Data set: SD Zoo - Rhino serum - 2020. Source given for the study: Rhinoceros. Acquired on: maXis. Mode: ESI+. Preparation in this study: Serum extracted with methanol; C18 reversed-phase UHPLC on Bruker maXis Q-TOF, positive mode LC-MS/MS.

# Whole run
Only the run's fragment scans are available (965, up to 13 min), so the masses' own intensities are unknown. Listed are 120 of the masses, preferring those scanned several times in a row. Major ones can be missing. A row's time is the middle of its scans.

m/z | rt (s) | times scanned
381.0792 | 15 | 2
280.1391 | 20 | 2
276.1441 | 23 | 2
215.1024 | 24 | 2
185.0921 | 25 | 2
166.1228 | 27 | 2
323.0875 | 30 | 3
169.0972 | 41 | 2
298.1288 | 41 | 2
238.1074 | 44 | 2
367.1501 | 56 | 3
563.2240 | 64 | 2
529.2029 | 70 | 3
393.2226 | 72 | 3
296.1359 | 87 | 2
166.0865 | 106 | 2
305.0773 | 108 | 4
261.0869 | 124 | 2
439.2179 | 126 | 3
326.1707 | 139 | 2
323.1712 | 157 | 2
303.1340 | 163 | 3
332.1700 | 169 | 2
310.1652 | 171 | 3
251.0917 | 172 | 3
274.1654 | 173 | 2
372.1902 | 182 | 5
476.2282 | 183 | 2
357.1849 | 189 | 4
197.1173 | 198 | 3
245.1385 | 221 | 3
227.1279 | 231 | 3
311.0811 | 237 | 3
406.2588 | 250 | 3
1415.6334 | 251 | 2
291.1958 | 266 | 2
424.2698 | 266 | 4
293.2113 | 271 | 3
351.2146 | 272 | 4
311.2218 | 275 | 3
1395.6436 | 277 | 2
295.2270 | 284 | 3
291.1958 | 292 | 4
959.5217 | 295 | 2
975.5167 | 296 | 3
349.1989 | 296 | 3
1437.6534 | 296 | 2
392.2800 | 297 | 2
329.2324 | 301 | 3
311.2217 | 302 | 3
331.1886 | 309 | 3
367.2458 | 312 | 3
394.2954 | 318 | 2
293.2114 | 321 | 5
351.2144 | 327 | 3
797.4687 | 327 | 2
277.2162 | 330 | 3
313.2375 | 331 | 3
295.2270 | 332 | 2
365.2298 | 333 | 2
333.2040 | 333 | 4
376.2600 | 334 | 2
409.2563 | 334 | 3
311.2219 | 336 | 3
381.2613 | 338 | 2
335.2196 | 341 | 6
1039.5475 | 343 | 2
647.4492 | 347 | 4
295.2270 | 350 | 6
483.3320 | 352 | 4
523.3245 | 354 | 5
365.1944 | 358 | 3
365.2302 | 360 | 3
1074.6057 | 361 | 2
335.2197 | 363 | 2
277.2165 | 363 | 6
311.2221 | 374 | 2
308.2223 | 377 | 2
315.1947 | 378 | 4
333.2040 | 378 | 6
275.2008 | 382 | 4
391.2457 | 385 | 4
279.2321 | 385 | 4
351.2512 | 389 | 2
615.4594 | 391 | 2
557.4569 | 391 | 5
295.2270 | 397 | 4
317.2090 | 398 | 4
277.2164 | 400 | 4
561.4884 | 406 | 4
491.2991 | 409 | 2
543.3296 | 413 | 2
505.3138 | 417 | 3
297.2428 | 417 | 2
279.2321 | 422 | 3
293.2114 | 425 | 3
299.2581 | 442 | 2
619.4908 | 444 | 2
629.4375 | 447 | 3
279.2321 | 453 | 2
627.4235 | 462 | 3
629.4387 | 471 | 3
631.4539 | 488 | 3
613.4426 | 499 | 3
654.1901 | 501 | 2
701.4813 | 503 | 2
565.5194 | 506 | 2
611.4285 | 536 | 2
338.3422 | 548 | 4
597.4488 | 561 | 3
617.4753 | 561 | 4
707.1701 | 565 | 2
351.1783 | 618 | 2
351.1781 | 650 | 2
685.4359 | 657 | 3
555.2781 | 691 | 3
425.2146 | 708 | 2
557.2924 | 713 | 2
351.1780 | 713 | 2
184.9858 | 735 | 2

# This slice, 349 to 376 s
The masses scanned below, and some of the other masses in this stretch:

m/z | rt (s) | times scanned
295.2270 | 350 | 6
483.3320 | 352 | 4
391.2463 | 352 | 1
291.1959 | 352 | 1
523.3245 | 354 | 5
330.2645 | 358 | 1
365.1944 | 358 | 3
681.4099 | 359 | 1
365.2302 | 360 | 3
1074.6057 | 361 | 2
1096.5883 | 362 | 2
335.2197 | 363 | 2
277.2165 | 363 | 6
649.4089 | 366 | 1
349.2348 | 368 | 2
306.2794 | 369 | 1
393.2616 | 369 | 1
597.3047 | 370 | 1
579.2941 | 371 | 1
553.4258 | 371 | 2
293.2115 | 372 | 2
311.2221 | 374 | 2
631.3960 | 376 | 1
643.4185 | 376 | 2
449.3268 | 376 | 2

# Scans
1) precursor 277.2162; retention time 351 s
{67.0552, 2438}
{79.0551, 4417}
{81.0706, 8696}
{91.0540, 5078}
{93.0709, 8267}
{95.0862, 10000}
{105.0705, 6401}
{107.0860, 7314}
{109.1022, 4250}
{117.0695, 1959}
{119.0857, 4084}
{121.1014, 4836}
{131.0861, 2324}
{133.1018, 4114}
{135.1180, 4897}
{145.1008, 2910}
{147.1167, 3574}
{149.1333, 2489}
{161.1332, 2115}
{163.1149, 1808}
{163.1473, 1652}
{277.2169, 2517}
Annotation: Ion formula C18H29O2+; adduct and structure open. Estimated probability 1.00.
Peak assignments:
- m/z 277.2169 precursor
- m/z 161.1332 C12H17+
- m/z 149.1333 C11H17+
- m/z 147.1167 C11H15+
- m/z 145.1008 C11H13+
- m/z 135.1180 C10H15+
- m/z 133.1018 C10H13+
- m/z 131.0861 C10H11+
- m/z 121.1014 C9H13+
- m/z 119.0857 C9H11+
- m/z 117.0695 C9H9+
- m/z 109.1022 C8H13+
- m/z 107.0860 C8H11+
- m/z 105.0705 C8H9+
- m/z 95.0862 C7H11+
- m/z 93.0709 C7H9+
- m/z 91.0540 C7H7+
- m/z 81.0706 C6H9+
- m/z 79.0551 C6H7+
- m/z 67.0552 C5H7+

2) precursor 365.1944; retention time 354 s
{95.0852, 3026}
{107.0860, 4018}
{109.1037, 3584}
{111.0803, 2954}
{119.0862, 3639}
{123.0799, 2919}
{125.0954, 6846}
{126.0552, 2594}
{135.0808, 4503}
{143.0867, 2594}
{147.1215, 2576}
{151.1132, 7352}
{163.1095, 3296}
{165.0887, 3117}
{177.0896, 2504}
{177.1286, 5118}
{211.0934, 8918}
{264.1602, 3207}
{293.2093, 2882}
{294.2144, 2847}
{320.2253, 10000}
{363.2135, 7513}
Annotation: By mass alone: 135.0808 C9H11O+, 126.0552 C6H8NO2+, 119.0862 C9H11+, 111.0803 C7H11O+, 107.0860 C8H11+.

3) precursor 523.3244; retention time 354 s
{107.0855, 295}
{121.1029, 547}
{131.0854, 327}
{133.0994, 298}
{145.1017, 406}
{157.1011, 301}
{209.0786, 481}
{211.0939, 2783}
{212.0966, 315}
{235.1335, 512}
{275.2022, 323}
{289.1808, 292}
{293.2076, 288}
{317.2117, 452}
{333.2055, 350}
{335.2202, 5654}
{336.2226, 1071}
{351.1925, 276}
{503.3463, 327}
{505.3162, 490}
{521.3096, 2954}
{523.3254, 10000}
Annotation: Likely formula C27H48O8 ([M+Na]+, ion C27H48NaO8+). Estimated probability 0.81.
Peak assignments:
- m/z 523.3254 precursor
- m/z 505.3162 C27H46NaO7+ (H2O lost)
- m/z 335.2202 C18H32NaO4+
- m/z 333.2055 C18H30NaO4+
- m/z 275.2022 C18H27O2+
- m/z 235.1335 C14H19O3+
- m/z 211.0939 C9H16NaO4+
- m/z 209.0786 C9H14NaO4+
- m/z 157.1011 C12H13+
- m/z 145.1017 C11H13+
- m/z 131.0854 C10H11+
- m/z 107.0855 C8H11+

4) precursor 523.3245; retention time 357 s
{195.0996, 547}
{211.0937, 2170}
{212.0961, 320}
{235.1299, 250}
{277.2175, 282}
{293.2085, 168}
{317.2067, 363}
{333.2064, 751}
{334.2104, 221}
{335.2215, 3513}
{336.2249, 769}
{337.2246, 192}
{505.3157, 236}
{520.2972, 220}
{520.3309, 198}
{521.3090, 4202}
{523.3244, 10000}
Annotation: Likely formula C27H48O8 ([M+Na]+, ion C27H48NaO8+).

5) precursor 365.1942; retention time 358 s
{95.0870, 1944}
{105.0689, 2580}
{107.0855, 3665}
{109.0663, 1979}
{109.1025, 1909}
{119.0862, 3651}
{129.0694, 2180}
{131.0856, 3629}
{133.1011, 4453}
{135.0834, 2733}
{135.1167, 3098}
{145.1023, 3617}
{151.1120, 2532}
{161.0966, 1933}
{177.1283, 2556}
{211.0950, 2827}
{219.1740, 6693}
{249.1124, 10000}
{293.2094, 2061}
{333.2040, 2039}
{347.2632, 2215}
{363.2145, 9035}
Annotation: By mass alone: 151.1120 C10H15O+, 135.1167 C10H15+, 133.1011 C10H13+, 131.0856 C10H11+, 119.0862 C9H11+, 107.0855 C8H11+.

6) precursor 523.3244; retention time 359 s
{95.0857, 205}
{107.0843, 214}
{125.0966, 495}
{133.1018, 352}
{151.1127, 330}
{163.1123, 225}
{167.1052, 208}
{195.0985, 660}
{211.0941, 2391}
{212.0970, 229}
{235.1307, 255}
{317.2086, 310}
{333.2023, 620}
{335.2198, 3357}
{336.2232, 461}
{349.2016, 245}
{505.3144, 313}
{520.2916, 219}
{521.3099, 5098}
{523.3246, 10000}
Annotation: Likely formula C27H48O8 ([M+Na]+, ion C27H48NaO8+).

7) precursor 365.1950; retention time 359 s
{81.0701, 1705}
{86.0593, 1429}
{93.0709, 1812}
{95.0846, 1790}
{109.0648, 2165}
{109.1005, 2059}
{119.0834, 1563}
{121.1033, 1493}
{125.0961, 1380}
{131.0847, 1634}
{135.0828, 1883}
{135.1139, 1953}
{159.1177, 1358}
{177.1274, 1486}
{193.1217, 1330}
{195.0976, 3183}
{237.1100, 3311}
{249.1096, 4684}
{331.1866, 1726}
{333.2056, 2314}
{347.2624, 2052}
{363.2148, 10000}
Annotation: By mass alone: 159.1177 C12H15+, 125.0961 C8H13O+, 109.0648 C7H9O+, 81.0701 C6H9+.

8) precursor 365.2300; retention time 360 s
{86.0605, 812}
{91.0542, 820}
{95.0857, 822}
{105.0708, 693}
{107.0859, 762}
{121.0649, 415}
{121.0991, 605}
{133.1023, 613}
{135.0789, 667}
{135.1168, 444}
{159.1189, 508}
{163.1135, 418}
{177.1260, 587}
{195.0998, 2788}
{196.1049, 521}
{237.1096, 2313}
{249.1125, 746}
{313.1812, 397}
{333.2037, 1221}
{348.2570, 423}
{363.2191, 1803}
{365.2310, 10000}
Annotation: Neutral losses: CH4O to 333.2037. By mass alone: 135.1168 C10H15+, 121.0649 C8H9O+, 107.0859 C8H11+, 95.0857 C7H11+, 91.0542 C7H7+, 86.0605 C4H8NO+.

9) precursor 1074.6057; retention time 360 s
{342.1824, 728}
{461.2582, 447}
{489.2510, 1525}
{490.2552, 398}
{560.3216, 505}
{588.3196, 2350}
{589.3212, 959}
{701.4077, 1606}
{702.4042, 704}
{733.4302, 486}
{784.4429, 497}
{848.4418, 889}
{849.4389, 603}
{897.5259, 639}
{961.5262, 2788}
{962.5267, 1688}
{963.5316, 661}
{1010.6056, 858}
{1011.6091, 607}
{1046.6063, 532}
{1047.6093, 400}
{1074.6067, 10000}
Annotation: Likely formula C56H83N9O10S ([M+H]+, ion C56H84N9O10S+). Estimated probability 0.98.
Structure candidates for C56H83N9O10S [M+H]+, most likely first:
- CCC(C)C1N=C(O)C(CC(C)C)N=C(O)C(CC[S+](C)[O-])N=C(O)C(C(C)CC)N=C(O)C(C(C)C)N=C(O)C(Cc2ccccc2)N=C(O)C(Cc2ccccc2)N=C(O)C2CCCN2C(=O)C2CCCN2C1=O (49%)
- Cyclolinopeptide C, CCC(C)C1NC(=O)C(CC[S+](C)[O-])NC(=O)C(C(C)CC)NC(=O)C(C(C)C)NC(=O)C(Cc2ccccc2)NC(=O)C(Cc2ccccc2)NC(=O)C2CCCN2C(=O)C2CCCN2C(=O)C(C(C)CC)NC1=O (18%)
- something else (33%)
Peak assignments:
- m/z 1074.6067 precursor
- m/z 1011.6091 C56H81N7O10+•
- m/z 849.4389 C47H65N2O10S+

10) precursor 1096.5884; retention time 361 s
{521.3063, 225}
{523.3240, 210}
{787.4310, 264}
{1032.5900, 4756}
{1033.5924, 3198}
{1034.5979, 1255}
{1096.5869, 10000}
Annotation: Comes out with scan 9, and together they fit one molecule, C56H83N9O10S, as [M+H]+ there and [M+Na]+ here. Tentatively CCC(C)C1N=C(O)C(CC(C)C)N=C(O)C(CC[S+](C)[O-])N=C(O)C(C(C)CC)N=C(O)C(C(C)C)N=C(O)C(Cc2ccccc2)N=C(O)C(Cc2ccccc2)N=C(O)C2CCCN2C(=O)C2CCCN2C1=O or a related isomer (C56H83N9O10S, [M+Na]+). Estimated probability 0.50.
Structure candidates for C56H83N9O10S [M+Na]+, most likely first:
- CCC(C)C1N=C(O)C(CC(C)C)N=C(O)C(CC[S+](C)[O-])N=C(O)C(C(C)CC)N=C(O)C(C(C)C)N=C(O)C(Cc2ccccc2)N=C(O)C(Cc2ccccc2)N=C(O)C2CCCN2C(=O)C2CCCN2C1=O (26%)
- Cyclolinopeptide C, CCC(C)C1NC(=O)C(CC[S+](C)[O-])NC(=O)C(C(C)CC)NC(=O)C(C(C)C)NC(=O)C(Cc2ccccc2)NC(=O)C(Cc2ccccc2)NC(=O)C2CCCN2C(=O)C2CCCN2C(=O)C(C(C)CC)NC1=O (14%)
- something else (60%)
Peak assignments:
- m/z 1096.5869 precursor
- m/z 1032.5900 C55H79N9NaO9+ (CH4OS lost)

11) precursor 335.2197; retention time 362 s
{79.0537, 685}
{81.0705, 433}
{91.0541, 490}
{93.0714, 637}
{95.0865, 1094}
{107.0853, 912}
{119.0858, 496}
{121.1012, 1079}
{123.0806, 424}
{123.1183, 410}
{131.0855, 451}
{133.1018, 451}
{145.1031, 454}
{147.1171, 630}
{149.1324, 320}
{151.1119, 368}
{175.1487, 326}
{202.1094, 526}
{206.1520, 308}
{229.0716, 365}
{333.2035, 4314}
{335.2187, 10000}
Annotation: Ion formula probably C18H32NaO4+. This scan alone may not settle the call. Estimated probability 0.71.
Peak assignments:
- m/z 335.2187 precursor
- m/z 175.1487 C13H19+
- m/z 151.1119 C10H15O+
- m/z 149.1324 C11H17+
- m/z 147.1171 C11H15+
- m/z 133.1018 C10H13+
- m/z 131.0855 C10H11+
- m/z 123.0806 C8H11O+
- m/z 121.1012 C9H13+
- m/z 119.0858 C9H11+
- m/z 107.0853 C8H11+
- m/z 95.0865 C7H11+
- m/z 91.0541 C7H7+
- m/z 81.0705 C6H9+
- m/z 79.0537 C6H7+

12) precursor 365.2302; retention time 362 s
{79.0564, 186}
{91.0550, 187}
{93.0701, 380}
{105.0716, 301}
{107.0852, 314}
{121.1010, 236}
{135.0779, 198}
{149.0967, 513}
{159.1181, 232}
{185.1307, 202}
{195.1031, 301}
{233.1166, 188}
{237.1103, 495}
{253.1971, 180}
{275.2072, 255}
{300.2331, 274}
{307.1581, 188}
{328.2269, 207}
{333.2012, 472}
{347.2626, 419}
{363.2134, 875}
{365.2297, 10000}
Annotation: By mass alone: 149.0967 C10H13O+, 93.0701 C7H9+.

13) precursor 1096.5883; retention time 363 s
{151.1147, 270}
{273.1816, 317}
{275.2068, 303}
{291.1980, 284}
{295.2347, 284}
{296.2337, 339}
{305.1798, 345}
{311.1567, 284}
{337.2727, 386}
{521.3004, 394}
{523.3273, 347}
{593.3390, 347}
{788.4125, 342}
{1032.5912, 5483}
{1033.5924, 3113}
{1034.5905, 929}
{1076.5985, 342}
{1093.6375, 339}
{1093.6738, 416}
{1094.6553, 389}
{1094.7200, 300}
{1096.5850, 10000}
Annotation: Elutes with scan 9, and together they fit one molecule, C56H83N9O10S, as [M+H]+ there and [M+Na]+ here. So this ion is probably C56H83N9NaO10S+.
Peak assignments:
- m/z 1096.5850 precursor
- m/z 1034.5905 C55H81N9NaO7S+ (CH2O3 lost)
- m/z 1032.5912 C55H79N9NaO9+ (CH4OS lost)
- m/z 273.1816 C13H25N2O4+

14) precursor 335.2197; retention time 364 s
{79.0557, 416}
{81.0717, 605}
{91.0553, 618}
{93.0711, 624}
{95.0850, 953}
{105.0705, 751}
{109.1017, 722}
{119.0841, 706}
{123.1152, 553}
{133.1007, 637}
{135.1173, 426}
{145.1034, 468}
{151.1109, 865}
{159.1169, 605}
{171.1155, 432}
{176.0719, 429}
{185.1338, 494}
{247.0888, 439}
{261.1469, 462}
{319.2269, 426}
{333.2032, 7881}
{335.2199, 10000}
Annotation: Ion formula probably C18H32NaO4+.

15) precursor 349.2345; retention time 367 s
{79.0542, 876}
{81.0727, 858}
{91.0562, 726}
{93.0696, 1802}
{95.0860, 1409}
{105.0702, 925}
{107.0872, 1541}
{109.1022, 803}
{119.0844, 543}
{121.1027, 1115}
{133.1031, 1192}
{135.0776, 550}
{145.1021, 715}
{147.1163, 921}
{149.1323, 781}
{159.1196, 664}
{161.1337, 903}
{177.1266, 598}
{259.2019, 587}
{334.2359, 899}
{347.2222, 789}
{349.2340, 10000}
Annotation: By mass alone: 105.0702 C8H9+, 95.0860 C7H11+, 79.0542 C6H7+.

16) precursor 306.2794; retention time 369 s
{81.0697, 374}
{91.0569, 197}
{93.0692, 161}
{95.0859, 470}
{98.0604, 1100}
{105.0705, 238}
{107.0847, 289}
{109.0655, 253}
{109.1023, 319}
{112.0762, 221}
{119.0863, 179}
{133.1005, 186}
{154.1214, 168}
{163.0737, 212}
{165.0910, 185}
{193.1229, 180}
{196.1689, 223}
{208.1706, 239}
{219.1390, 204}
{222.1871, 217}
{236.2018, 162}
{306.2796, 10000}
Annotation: Ion formula C20H36NO+; adduct and structure open. Estimated probability 0.91.
Structure candidates for C20H35NO [M+H]+, most likely first:
- Euglenophycin, CCCC=CCCC=CC=CC1CCCC(CCCCO)N1 (8%)
- something else (92%)
Peak assignments:
- m/z 306.2796 precursor
- m/z 236.2018 C15H26NO+ (C5H10 lost)
- m/z 208.1706 C13H22NO+ (C7H14 lost)
- m/z 119.0863 C9H11+
- m/z 112.0762 C6H10NO+
- m/z 109.1023 C8H13+
- m/z 109.0655 C7H9O+
- m/z 105.0705 C8H9+
- m/z 98.0604 C5H8NO+
- m/z 95.0859 C7H11+
- m/z 93.0692 C7H9+
- m/z 81.0697 C6H9+

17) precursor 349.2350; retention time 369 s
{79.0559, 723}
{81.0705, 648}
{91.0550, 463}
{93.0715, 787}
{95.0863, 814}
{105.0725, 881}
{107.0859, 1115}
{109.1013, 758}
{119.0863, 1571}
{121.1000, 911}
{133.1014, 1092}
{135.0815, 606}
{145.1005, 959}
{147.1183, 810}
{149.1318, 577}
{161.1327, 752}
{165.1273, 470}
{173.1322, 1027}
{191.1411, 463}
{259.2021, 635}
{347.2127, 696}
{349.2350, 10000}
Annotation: By mass alone: 133.1014 C10H13+, 119.0863 C9H11+, 109.1013 C8H13+, 107.0859 C8H11+, 81.0705 C6H9+.

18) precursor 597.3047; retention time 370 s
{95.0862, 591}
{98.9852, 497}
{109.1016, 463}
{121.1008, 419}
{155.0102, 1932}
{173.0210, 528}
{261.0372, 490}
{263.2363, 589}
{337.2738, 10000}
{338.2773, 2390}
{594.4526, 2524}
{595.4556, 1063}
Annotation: A weak lead: LPI 18:2, C27H49O12P, [M+H]+. Estimated probability 0.65.
Peak assignments:
- m/z 337.2738 C21H37O3+
- m/z 261.0372 C6H14O9P+
- m/z 173.0210 C3H10O6P+
- m/z 155.0102 C3H8O5P+
- m/z 121.1008 C9H13+
- m/z 109.1016 C8H13+
- m/z 98.9852 H4O4P+
- m/z 95.0862 C7H11+

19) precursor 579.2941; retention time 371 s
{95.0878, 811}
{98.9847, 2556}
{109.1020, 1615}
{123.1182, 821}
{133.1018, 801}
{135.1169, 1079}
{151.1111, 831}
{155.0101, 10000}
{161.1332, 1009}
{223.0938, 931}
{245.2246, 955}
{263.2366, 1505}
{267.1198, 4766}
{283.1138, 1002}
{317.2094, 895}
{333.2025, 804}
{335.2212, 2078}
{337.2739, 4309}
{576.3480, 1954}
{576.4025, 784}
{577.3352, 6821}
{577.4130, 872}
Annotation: Ion formula probably C27H48O11P+. This ion alone may not settle the call. Estimated probability 0.67.
Peak assignments:
- m/z 337.2739 C21H37O3+
- m/z 161.1332 C12H17+
- m/z 155.0101 C3H8O5P+
- m/z 135.1169 C10H15+
- m/z 133.1018 C10H13+
- m/z 109.1020 C8H13+
- m/z 98.9847 H4O4P+

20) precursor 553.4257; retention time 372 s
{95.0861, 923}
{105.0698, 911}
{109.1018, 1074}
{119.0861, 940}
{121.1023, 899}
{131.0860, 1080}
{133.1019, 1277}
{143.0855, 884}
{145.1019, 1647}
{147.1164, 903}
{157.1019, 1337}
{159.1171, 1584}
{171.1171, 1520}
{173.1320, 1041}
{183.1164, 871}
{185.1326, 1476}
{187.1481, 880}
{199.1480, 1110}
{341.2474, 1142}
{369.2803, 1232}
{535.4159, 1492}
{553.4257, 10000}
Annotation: Ion formula probably C36H57O4+. Estimated probability 0.69.
Peak assignments:
- m/z 553.4257 precursor
- m/z 535.4159 C36H55O3+ (H2O lost)
- m/z 369.2803 C25H37O2+
- m/z 341.2474 C23H33O2+
- m/z 199.1480 C15H19+
- m/z 187.1481 C14H19+
- m/z 185.1326 C14H17+
- m/z 183.1164 C14H15+
- m/z 173.1320 C13H17+
- m/z 171.1171 C13H15+
- m/z 159.1171 C12H15+
- m/z 157.1019 C12H13+
- m/z 147.1164 C11H15+
- m/z 145.1019 C11H13+
- m/z 143.0855 C11H11+
- m/z 133.1019 C10H13+
- m/z 131.0860 C10H11+
- m/z 121.1023 C9H13+
- m/z 119.0861 C9H11+
- m/z 109.1018 C8H13+
- m/z 105.0698 C8H9+
- m/z 95.0861 C7H11+

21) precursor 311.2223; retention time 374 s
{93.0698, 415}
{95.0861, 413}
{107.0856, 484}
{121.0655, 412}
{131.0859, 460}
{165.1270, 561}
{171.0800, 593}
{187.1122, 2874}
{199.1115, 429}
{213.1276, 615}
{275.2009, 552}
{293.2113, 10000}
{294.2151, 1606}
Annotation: Likely formula C18H30O4 ([M+H]+, ion C18H31O4+). Estimated probability 0.82.
Peak assignments:
- m/z 293.2113 C18H29O3+ (H2O lost)
- m/z 275.2009 C18H27O2+ (2 H2O lost)
- m/z 213.1276 C15H17O+
- m/z 171.0800 C12H11O+
- m/z 165.1270 C11H17O+
- m/z 131.0859 C10H11+
- m/z 121.0655 C8H9O+
- m/z 107.0856 C8H11+
- m/z 95.0861 C7H11+
- m/z 93.0698 C7H9+

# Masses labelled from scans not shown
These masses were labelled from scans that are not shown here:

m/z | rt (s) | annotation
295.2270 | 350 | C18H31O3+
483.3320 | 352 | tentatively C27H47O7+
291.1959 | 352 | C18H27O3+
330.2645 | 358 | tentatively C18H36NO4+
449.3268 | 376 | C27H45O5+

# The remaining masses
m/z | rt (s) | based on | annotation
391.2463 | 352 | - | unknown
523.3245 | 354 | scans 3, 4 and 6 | probably C27H48O8 [M+Na]+
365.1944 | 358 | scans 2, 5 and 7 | unknown
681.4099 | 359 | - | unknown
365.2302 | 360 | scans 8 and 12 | unknown
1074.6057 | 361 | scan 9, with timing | probably [M+H]+ of the molecule that gives 1096.5883 (C56H83N9O10S)
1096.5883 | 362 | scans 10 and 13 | tentatively CCC(C)C1N=C(O)C(CC(C)C)N=C(O)C(CC[S+](C)[O-])N=C(O)C(C(C)CC)N=C(O)C(C(C)C)N=C(O)C(Cc2ccccc2)N=C(O)C(Cc2ccccc2)N=C(O)C2CCCN2C(=O)C2CCCN2C1=O or an isomer, C56H83N9O10S [M+Na]+
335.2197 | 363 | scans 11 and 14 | tentatively C18H32NaO4+
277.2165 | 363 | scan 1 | C18H29O2+
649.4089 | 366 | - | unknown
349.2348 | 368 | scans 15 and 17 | unknown
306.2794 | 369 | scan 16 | C20H36NO+
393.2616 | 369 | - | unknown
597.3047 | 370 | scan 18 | tentatively LPI 18:2, C27H49O12P [M+H]+
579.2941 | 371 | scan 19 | tentatively C27H48O11P+
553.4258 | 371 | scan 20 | tentatively C36H57O4+
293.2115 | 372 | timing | probably [M+H-H2O]+ of the molecule that gives 311.2221 (C18H30O4)
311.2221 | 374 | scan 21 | probably C18H30O4 [M+H]+
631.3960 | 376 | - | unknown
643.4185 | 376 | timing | probably [2M+Na]+ of the molecule that gives 311.2221 (C18H30O4)

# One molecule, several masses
- At 362 s, 2 masses probably come from one molecule, tentatively CCC(C)C1N=C(O)C(CC(C)C)N=C(O)C(CC[S+](C)[O-])N=C(O)C(C(C)CC)N=C(O)C(C(C)C)N=C(O)C(Cc2ccccc2)N=C(O)C(Cc2ccccc2)N=C(O)C2CCCN2C(=O)C2CCCN2C1=O or an isomer (C56H83N9O10S): 1096.5883 [M+Na]+ and 1074.6057 [M+H]+.
- At 374 s, 3 masses probably come from one molecule, C18H30O4: 311.2221 [M+H]+, 293.2115 [M+H-H2O]+ and 643.4185 [2M+Na]+.